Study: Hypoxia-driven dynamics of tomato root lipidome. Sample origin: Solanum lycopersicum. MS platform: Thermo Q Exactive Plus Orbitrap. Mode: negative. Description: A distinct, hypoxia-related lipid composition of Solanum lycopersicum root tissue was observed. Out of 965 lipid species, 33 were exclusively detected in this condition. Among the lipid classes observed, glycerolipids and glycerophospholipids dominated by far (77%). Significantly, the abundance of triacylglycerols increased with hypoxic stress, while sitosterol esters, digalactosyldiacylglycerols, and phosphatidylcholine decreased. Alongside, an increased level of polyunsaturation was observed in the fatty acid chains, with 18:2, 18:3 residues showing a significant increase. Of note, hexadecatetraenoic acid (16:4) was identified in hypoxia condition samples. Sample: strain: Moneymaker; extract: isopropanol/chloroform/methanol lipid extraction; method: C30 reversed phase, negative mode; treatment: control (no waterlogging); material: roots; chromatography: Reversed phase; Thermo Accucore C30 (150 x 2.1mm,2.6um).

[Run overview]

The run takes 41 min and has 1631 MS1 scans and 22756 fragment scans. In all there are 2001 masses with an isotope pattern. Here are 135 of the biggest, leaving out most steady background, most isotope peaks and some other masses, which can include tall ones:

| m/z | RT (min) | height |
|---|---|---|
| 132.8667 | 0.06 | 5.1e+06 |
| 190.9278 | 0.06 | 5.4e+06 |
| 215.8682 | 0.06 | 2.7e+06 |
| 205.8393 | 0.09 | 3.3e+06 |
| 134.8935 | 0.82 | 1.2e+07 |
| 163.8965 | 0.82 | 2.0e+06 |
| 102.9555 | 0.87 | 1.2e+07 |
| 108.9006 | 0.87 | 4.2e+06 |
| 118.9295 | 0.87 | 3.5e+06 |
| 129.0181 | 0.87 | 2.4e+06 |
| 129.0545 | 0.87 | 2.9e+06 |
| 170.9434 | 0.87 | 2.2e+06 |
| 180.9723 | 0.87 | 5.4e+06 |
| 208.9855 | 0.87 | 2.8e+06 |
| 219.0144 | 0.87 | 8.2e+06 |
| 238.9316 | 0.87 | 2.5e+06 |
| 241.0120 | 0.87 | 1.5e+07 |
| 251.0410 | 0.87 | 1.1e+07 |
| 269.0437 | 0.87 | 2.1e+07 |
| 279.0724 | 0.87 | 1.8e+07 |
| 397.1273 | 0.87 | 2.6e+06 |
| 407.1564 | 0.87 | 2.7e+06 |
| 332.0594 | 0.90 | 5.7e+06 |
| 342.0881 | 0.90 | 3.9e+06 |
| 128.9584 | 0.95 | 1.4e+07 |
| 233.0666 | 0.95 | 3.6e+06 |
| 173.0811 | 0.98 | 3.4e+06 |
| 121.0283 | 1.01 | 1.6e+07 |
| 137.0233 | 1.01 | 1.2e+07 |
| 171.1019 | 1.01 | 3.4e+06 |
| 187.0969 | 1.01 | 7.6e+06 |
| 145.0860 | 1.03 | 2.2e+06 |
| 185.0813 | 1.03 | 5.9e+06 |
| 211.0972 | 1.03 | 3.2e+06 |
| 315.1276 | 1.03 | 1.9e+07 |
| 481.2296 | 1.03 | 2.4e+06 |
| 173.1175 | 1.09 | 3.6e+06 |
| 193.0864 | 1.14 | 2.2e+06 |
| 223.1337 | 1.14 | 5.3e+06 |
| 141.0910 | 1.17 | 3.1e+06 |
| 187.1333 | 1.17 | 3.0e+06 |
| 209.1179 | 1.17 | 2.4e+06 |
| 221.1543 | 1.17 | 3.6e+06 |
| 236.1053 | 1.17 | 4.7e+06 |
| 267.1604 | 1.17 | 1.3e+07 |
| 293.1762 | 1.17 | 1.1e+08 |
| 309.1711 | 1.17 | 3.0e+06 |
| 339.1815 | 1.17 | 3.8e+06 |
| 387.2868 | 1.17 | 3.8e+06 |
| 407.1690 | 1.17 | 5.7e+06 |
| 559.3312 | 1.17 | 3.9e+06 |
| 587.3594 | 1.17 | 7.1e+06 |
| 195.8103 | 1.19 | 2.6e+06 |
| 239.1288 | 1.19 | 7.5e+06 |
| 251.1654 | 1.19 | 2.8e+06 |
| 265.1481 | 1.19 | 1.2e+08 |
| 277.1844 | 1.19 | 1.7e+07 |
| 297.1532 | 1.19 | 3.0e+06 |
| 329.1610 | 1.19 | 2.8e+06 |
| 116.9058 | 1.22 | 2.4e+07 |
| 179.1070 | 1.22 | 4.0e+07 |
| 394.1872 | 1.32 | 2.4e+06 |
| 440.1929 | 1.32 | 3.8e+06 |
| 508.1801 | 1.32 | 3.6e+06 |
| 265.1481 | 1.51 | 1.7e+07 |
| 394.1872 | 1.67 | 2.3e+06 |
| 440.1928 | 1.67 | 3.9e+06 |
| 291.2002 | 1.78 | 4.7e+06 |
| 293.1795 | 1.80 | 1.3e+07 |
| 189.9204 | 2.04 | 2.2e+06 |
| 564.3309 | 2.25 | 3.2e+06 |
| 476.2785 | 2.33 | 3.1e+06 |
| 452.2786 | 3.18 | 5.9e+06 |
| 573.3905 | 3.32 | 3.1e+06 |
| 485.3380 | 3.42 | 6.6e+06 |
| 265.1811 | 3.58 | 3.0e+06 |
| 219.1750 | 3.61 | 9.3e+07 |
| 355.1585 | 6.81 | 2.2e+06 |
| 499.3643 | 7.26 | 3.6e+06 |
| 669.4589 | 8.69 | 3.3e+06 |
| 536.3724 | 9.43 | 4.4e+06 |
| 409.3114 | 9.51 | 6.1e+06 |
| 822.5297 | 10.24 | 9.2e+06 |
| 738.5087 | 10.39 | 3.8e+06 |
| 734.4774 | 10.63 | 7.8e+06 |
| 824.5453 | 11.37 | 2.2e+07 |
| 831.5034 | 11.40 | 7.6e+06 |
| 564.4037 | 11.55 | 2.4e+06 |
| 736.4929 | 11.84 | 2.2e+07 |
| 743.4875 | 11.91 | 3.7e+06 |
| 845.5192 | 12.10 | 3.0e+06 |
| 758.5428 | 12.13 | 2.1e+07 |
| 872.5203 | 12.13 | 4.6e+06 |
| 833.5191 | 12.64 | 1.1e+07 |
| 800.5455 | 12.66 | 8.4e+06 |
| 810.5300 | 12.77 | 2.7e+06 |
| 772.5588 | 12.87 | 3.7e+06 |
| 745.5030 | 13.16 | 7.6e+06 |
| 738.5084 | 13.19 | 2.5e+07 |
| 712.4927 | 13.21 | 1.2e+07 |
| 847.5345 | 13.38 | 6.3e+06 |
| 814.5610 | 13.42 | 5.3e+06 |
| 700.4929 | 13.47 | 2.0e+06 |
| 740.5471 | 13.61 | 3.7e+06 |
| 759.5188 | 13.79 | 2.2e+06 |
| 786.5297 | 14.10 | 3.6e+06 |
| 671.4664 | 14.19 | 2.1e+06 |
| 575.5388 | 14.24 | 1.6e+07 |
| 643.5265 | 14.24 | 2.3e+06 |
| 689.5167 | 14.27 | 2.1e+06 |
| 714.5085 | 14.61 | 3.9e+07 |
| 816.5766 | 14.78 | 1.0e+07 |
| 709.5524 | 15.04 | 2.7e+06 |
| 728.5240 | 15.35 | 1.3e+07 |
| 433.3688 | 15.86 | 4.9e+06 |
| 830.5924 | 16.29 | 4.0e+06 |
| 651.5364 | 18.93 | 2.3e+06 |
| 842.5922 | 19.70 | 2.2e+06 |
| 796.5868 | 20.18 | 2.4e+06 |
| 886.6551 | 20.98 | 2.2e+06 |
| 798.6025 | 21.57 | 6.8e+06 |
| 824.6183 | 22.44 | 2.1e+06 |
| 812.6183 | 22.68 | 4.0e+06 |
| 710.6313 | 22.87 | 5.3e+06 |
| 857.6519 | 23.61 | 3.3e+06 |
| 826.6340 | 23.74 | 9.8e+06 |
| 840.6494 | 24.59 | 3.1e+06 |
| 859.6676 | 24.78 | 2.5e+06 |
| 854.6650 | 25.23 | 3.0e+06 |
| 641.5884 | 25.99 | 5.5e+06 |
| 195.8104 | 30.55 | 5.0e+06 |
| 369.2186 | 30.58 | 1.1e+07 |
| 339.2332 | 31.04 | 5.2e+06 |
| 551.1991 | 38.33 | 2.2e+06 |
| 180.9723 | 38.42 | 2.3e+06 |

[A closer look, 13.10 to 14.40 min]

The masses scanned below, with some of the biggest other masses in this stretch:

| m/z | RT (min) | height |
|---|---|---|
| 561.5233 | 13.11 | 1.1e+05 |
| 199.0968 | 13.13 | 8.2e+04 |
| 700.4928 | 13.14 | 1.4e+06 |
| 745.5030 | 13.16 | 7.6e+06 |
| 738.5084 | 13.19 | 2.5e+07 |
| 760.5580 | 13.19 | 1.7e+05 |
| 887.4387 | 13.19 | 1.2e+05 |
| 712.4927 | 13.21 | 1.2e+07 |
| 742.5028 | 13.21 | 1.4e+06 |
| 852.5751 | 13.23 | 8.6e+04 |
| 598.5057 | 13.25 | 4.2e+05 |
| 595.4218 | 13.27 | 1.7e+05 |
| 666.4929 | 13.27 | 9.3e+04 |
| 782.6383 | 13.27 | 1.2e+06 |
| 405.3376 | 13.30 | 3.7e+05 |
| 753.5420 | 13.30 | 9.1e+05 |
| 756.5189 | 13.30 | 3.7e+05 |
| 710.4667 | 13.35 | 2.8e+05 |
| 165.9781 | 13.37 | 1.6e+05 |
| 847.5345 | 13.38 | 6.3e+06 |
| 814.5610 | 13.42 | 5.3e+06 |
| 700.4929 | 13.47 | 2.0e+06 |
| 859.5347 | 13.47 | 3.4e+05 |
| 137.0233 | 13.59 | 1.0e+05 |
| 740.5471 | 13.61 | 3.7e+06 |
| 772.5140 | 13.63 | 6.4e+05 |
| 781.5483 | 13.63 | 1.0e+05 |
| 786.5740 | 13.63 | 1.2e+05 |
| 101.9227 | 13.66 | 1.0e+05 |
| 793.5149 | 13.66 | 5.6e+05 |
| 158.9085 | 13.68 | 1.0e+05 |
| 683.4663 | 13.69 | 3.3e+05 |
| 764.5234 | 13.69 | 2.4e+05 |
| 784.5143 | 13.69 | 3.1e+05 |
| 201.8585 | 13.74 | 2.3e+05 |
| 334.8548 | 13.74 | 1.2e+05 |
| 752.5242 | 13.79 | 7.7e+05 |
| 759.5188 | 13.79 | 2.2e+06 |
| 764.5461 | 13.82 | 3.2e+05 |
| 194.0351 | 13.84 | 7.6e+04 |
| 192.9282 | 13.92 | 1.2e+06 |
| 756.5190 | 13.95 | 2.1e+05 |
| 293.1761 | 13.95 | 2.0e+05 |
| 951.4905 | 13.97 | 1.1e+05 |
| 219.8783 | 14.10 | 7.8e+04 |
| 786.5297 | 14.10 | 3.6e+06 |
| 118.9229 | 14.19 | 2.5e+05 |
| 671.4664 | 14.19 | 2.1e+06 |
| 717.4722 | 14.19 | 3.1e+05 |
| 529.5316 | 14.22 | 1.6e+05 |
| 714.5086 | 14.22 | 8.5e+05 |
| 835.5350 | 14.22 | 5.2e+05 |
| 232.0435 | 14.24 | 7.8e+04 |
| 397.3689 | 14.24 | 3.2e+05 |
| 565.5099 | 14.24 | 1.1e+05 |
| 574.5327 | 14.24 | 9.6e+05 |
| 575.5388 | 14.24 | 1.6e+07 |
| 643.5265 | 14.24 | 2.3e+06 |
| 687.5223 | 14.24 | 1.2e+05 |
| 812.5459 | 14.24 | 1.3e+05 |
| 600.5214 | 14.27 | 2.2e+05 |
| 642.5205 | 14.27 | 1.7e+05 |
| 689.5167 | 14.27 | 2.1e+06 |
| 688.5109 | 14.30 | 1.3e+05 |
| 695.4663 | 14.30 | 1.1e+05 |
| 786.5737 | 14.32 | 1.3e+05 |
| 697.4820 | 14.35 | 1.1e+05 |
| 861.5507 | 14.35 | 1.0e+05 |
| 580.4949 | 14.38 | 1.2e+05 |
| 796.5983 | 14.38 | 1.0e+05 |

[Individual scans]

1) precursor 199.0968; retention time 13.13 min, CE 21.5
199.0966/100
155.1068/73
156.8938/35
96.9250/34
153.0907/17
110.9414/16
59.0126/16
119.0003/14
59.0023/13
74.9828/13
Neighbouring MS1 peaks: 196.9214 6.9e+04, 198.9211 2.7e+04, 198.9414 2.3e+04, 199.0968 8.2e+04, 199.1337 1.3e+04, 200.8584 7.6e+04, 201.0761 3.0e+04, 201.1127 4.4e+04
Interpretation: Losses from the precursor: CO2 to 155.1068, CH2O2 to 153.0907.

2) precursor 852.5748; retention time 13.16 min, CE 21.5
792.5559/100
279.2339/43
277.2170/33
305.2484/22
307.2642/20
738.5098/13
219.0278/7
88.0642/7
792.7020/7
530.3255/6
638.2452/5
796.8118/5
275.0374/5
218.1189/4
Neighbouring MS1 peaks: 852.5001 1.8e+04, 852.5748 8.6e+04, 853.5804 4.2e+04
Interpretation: Lipid: PC 38:5 (C46H82NO8P, [M+HCOO]-).
Peak formulas, by exact mass:
- 219.0278: C4H12O8P-
- 277.2170: C18H29O2-
- 279.2339: C18H31O2-
- 305.2484: C20H33O2-
- 307.2642: C20H35O2-
- 530.3255: C27H49NO7P-
- 738.5098: C41H73NO8P-
- 792.5559: C45H79NO8P-

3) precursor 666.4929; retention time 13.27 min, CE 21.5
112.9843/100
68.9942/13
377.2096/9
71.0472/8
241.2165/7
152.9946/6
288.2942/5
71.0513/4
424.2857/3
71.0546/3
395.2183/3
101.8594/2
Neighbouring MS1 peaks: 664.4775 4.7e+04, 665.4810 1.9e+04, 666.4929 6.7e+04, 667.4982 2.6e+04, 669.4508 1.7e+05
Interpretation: Tentative composition C36H69NNaO8-. Another ion of the same compound would help confirm this.

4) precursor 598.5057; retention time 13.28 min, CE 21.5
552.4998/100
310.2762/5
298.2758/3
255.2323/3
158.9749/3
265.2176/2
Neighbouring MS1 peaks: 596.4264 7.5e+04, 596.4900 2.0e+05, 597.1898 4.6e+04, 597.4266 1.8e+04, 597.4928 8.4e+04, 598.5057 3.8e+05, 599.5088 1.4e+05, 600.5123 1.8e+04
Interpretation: The ion is C35H68NO6-. Estimated probability 1.00. Likely class: Sphingolipids.
Peak formulas, by exact mass:
- 552.4998: C34H66NO4-

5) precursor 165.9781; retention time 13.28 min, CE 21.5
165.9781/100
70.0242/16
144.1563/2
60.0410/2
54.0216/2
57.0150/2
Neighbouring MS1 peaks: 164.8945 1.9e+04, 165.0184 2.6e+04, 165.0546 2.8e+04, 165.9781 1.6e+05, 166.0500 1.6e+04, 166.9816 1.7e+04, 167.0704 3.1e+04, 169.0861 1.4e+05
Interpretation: Reads as inorganic or metal-containing ion. This scan alone may not settle the call. Estimated probability 0.78.

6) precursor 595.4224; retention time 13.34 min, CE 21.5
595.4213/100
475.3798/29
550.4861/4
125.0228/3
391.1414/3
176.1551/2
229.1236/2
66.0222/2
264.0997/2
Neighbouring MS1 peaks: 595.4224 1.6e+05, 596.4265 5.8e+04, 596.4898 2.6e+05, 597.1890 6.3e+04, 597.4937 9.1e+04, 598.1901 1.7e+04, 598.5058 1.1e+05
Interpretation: Tentative composition C34H59O8-. This scan alone may not settle the call. Estimated probability 0.70.
Peak formulas, by exact mass:
- 229.1236: C15H17O2-
- 475.3798: C30H51O4-
- 595.4213: precursor

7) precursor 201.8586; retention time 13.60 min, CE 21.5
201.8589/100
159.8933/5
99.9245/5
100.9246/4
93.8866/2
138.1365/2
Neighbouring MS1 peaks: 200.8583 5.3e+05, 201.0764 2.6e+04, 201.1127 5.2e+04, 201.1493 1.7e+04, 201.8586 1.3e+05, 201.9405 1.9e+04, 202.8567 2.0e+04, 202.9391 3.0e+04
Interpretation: Reads as inorganic or metal-containing ion. Estimated probability 0.65.

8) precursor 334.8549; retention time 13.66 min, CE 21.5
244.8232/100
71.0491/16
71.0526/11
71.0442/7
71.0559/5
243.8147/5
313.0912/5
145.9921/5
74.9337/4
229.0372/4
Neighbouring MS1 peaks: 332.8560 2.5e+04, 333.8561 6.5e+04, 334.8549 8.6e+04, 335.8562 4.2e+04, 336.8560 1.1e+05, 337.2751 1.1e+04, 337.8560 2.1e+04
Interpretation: Reads as inorganic or metal-containing ion. Estimated probability 0.80.

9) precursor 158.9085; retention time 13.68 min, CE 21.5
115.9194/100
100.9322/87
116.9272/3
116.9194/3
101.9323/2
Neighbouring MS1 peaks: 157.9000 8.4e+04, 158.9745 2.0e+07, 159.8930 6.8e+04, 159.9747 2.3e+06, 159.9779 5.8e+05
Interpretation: Reads as inorganic or metal-containing ion. Estimated probability 0.80. The spectrum may be mixed.

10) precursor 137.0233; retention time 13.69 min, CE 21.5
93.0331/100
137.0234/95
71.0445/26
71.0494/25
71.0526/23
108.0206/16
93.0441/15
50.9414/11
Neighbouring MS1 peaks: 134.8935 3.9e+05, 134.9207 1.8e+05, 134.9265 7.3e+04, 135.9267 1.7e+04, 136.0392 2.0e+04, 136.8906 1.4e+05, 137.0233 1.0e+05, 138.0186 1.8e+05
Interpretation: Losses from the precursor: CO2 to 93.0331. The spectrum may be mixed.

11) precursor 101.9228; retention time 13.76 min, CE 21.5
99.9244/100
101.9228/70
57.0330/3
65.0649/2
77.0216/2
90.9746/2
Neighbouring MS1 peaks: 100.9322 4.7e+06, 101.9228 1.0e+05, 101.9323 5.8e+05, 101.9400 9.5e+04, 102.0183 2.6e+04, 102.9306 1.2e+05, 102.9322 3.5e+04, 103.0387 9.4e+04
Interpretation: Reads as inorganic or metal-containing ion. Estimated probability 0.65. The spectrum may be mixed.

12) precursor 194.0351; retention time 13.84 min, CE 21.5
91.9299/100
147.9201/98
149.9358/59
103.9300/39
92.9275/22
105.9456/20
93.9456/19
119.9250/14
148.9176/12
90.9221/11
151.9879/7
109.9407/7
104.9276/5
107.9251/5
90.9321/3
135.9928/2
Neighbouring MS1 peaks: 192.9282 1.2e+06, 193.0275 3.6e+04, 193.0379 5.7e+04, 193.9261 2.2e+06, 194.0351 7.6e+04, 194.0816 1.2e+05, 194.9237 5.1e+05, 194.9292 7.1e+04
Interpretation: Reads as inorganic or metal-containing ion. Estimated probability 0.80. The spectrum may be mixed.

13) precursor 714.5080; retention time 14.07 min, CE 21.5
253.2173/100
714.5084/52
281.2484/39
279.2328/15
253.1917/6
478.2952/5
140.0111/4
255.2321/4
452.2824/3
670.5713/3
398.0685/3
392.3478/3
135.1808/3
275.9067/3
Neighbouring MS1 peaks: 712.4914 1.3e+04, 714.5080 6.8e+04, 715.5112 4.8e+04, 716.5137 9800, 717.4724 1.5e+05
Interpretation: The fragments point to phosphatidylethanolamine: PE 16:1_18:1, C39H74NO8P, [M-H]-.
Peak formulas, by exact mass:
- 253.2173: C16H29O2-
- 279.2328: C18H31O2-
- 281.2484: C18H33O2-
- 478.2952: C23H45NO7P-
- 714.5084: precursor

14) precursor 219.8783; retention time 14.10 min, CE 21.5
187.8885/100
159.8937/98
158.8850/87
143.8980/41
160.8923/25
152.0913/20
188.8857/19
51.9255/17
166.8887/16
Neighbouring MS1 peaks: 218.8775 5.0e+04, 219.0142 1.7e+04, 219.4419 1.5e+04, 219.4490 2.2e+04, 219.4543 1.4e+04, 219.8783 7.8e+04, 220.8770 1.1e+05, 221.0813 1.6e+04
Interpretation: Reads as inorganic or metal-containing ion. Estimated probability 0.80.

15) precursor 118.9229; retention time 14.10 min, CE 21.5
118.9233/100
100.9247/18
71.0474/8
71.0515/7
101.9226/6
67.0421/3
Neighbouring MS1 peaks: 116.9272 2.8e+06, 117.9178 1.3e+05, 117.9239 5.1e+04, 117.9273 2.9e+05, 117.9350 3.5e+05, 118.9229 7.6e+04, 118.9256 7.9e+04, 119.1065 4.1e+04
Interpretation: Reads as inorganic or metal-containing ion. This scan alone may not settle the call. Estimated probability 0.78. The spectrum may be mixed.

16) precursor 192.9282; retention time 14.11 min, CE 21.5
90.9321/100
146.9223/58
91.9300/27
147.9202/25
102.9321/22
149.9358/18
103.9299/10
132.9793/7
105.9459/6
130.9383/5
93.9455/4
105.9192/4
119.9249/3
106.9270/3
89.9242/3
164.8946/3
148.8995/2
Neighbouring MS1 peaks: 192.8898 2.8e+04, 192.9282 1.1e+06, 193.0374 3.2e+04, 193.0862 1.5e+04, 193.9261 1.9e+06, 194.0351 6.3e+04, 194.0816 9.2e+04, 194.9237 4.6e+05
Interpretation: Reads as inorganic or metal-containing ion. Estimated probability 0.80.

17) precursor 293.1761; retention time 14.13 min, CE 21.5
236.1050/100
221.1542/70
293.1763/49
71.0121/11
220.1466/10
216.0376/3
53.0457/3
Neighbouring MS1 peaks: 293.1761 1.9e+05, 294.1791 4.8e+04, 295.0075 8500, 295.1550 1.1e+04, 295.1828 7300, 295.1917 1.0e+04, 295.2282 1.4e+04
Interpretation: The ion is C17H25O4-. Estimated probability 1.00.
Peak formulas, by exact mass:
- 221.1542: C14H21O2-
- 236.1050: C13H16O4-•
- 293.1763: precursor

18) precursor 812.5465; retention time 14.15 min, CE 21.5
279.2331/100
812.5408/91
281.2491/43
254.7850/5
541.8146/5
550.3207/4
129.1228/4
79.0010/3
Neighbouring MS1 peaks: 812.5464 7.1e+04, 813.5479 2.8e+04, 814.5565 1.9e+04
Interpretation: Ion C44H79NO10P-, likely [M-H]- of C44H80NO10P; structure open. Estimated probability 0.71.
Peak formulas, by exact mass:
- 279.2331: C18H31O2-
- 281.2491: C18H33O2-
- 812.5408: precursor

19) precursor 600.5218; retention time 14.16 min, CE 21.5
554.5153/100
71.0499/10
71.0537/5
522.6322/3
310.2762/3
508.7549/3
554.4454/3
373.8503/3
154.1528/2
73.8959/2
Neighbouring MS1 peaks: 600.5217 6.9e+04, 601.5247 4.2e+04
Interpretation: The ion is C35H70NO6-. Estimated probability 0.98. Likely class: Sphingolipids.
Peak formulas, by exact mass:
- 71.0499: C4H7O-
- 554.5153: C34H68NO4-

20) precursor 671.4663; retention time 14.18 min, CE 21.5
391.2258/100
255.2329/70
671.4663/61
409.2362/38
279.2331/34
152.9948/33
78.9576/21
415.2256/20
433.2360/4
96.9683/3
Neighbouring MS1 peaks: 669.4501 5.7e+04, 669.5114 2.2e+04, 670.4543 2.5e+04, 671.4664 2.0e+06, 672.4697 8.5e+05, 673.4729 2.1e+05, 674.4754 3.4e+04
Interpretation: PA 16:0_18:2, C37H69O8P, [M-H]-; phosphatidic acid by its class-specific fragments. Double-bond positions are not determined.
Peak formulas, by exact mass:
- 255.2329: C16H31O2-
- 279.2331: C18H31O2-
- 391.2258: C19H36O6P-
- 409.2362: C19H38O7P-
- 415.2256: C21H36O6P-
- 671.4663: precursor

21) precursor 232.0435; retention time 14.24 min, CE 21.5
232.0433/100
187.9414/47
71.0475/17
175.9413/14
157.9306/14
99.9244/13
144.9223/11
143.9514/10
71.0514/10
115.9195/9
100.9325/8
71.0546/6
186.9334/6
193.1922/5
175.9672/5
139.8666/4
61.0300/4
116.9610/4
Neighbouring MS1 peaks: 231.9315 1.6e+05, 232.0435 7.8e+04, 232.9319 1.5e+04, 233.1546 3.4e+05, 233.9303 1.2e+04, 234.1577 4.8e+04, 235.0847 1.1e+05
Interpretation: Reads as inorganic or metal-containing ion. Estimated probability 0.80. The spectrum may be mixed.

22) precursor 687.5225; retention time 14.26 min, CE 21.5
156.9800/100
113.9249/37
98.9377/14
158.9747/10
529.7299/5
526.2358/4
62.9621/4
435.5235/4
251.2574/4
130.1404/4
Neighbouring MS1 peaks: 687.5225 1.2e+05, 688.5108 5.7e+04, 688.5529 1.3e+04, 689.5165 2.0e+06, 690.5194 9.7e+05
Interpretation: Reads as inorganic or metal-containing ion. Estimated probability 0.80.

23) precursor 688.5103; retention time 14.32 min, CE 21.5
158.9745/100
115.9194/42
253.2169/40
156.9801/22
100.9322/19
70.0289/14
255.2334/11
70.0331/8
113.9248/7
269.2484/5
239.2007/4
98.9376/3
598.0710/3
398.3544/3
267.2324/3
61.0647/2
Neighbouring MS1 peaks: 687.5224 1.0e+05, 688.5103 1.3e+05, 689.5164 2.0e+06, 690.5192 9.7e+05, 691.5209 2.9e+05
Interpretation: Reads as inorganic or metal-containing ion. Estimated probability 0.80.

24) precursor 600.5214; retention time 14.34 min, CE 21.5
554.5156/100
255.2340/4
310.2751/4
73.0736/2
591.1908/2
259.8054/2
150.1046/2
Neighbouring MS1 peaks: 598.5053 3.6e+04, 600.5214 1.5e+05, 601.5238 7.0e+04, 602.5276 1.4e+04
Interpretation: The ion is C35H70NO6-. Estimated probability 1.00.
Peak formulas, by exact mass:
- 554.5156: C34H68NO4-

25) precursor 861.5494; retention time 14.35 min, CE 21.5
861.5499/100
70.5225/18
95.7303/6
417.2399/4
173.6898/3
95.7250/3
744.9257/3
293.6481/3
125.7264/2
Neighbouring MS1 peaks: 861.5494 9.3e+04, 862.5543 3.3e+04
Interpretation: The ion is C45H82O13P-. This scan alone may not settle the call.

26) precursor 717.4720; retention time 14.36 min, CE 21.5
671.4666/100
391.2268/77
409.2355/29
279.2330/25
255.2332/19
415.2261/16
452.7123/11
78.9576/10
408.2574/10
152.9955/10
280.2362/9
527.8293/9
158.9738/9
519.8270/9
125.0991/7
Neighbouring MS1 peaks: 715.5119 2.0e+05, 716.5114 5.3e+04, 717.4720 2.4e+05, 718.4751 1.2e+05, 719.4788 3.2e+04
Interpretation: Comes out with scan 20, and together they fit one molecule, C37H69O8P, as [M-H]- there and [M+HCOO]- here. The ion is then C38H70O10P-.
Peak formulas, by exact mass:
- 152.9955: C3H6O5P-
- 255.2332: C16H31O2-
- 279.2330: C18H31O2-
- 391.2268: C26H31O3-
- 409.2355: C19H38O7P-
- 415.2261: C21H36O6P-
- 671.4666: C37H68O8P-

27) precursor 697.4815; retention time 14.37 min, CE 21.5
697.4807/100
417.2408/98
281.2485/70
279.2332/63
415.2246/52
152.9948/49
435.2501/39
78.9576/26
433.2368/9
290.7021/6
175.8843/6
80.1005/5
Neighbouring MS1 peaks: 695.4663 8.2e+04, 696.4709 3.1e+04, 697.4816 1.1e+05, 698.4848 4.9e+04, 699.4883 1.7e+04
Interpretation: Fragments are those of a phosphatidic acid. Mass fits PA 18:1_18:2, C39H71O8P, as [M-H]-.
Peak formulas, by exact mass:
- 279.2332: C18H31O2-
- 281.2485: C18H33O2-
- 415.2246: C21H36O6P-
- 417.2408: C21H38O6P-
- 433.2368: C21H38O7P-
- 697.4807: precursor

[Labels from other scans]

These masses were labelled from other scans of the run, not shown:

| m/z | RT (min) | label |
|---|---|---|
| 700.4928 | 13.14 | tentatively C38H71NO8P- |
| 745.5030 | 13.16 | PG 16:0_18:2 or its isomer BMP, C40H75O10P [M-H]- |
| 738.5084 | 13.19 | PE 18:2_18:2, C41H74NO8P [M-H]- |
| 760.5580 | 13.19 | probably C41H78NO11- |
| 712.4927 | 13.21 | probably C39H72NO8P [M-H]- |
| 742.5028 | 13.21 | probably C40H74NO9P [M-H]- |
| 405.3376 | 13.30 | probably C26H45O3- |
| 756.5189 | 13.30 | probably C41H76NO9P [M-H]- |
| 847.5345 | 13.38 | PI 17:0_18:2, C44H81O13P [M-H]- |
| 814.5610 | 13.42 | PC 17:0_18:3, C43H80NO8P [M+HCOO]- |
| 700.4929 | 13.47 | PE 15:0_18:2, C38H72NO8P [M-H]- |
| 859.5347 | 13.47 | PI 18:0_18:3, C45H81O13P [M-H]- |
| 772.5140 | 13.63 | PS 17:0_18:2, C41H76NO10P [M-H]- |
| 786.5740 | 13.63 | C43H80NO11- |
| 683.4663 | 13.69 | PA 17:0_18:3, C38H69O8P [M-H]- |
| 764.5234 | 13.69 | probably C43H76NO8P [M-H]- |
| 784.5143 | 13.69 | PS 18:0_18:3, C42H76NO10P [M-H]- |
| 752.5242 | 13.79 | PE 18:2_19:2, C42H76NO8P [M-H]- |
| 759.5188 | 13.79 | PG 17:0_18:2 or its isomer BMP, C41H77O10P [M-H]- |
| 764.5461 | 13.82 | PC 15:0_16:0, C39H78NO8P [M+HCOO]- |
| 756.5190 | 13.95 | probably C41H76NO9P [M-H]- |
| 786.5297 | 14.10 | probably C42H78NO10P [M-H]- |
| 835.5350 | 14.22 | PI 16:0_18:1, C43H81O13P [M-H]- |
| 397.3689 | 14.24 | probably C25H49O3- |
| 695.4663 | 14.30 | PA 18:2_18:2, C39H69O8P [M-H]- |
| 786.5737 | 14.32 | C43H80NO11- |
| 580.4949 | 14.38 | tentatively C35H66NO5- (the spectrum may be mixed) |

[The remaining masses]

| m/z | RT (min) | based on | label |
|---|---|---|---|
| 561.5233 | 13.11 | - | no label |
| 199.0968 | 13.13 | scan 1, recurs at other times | no label (perhaps background, or a peak's tail) |
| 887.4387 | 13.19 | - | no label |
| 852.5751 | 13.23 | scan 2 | PC 38:5, C46H82NO8P [M+HCOO]- |
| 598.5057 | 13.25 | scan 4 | C35H68NO6- |
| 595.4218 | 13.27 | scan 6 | tentatively C34H59O8- |
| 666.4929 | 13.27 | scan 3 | tentatively C36H69NNaO8- |
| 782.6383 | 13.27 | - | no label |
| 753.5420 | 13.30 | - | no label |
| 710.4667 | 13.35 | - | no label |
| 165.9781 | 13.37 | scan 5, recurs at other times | probably an inorganic or metal-containing ion (perhaps background, or a peak's tail) |
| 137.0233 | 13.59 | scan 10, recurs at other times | no label (perhaps background, or a peak's tail) |
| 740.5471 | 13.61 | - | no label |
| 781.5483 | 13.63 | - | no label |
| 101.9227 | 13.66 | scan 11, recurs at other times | probably an inorganic or metal-containing ion (perhaps background, or a peak's tail) |
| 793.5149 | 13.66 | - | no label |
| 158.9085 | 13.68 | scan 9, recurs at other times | probably an inorganic or metal-containing ion (perhaps background, or a peak's tail) |
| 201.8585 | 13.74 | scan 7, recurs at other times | probably an inorganic or metal-containing ion (perhaps background, or a peak's tail) |
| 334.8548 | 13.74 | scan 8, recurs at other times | probably an inorganic or metal-containing ion (perhaps background, or a peak's tail) |
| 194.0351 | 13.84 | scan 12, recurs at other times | probably an inorganic or metal-containing ion (perhaps background, or a peak's tail) |
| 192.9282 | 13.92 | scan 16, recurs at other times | probably an inorganic or metal-containing ion (perhaps background, or a peak's tail) |
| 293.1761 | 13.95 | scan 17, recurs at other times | C17H25O4- (perhaps background, or a peak's tail) |
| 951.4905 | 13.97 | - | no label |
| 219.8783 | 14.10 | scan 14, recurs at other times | probably an inorganic or metal-containing ion (perhaps background, or a peak's tail) |
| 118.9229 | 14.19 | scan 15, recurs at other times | probably an inorganic or metal-containing ion (perhaps background, or a peak's tail) |
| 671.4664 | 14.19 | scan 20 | PA 16:0_18:2, C37H69O8P [M-H]- |
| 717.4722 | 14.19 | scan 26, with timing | probably [M+HCOO]- of the molecule that gives 671.4664 (PA 16:0_18:2) |
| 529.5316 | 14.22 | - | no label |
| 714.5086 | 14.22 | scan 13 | PE 16:1_18:1, C39H74NO8P [M-H]- |
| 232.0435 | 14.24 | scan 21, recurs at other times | probably an inorganic or metal-containing ion (perhaps background, or a peak's tail) |
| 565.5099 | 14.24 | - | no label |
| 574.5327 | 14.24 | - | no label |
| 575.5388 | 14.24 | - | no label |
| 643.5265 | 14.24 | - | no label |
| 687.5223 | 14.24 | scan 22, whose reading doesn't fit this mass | no label |
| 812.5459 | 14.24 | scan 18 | probably C44H80NO10P [M-H]- |
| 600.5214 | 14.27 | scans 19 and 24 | C35H70NO6- |
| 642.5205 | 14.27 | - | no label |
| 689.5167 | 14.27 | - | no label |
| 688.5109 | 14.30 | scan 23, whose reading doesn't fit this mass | no label |
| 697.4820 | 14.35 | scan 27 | PA 18:1_18:2, C39H71O8P [M-H]- |
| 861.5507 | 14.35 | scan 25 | probably C45H82O13P- |
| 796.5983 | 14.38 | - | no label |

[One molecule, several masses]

- At 14.19 min, 2 masses probably come from one molecule, PA 16:0_18:2 (C37H69O8P): 671.4664 [M-H]- and 717.4722 [M+HCOO]-.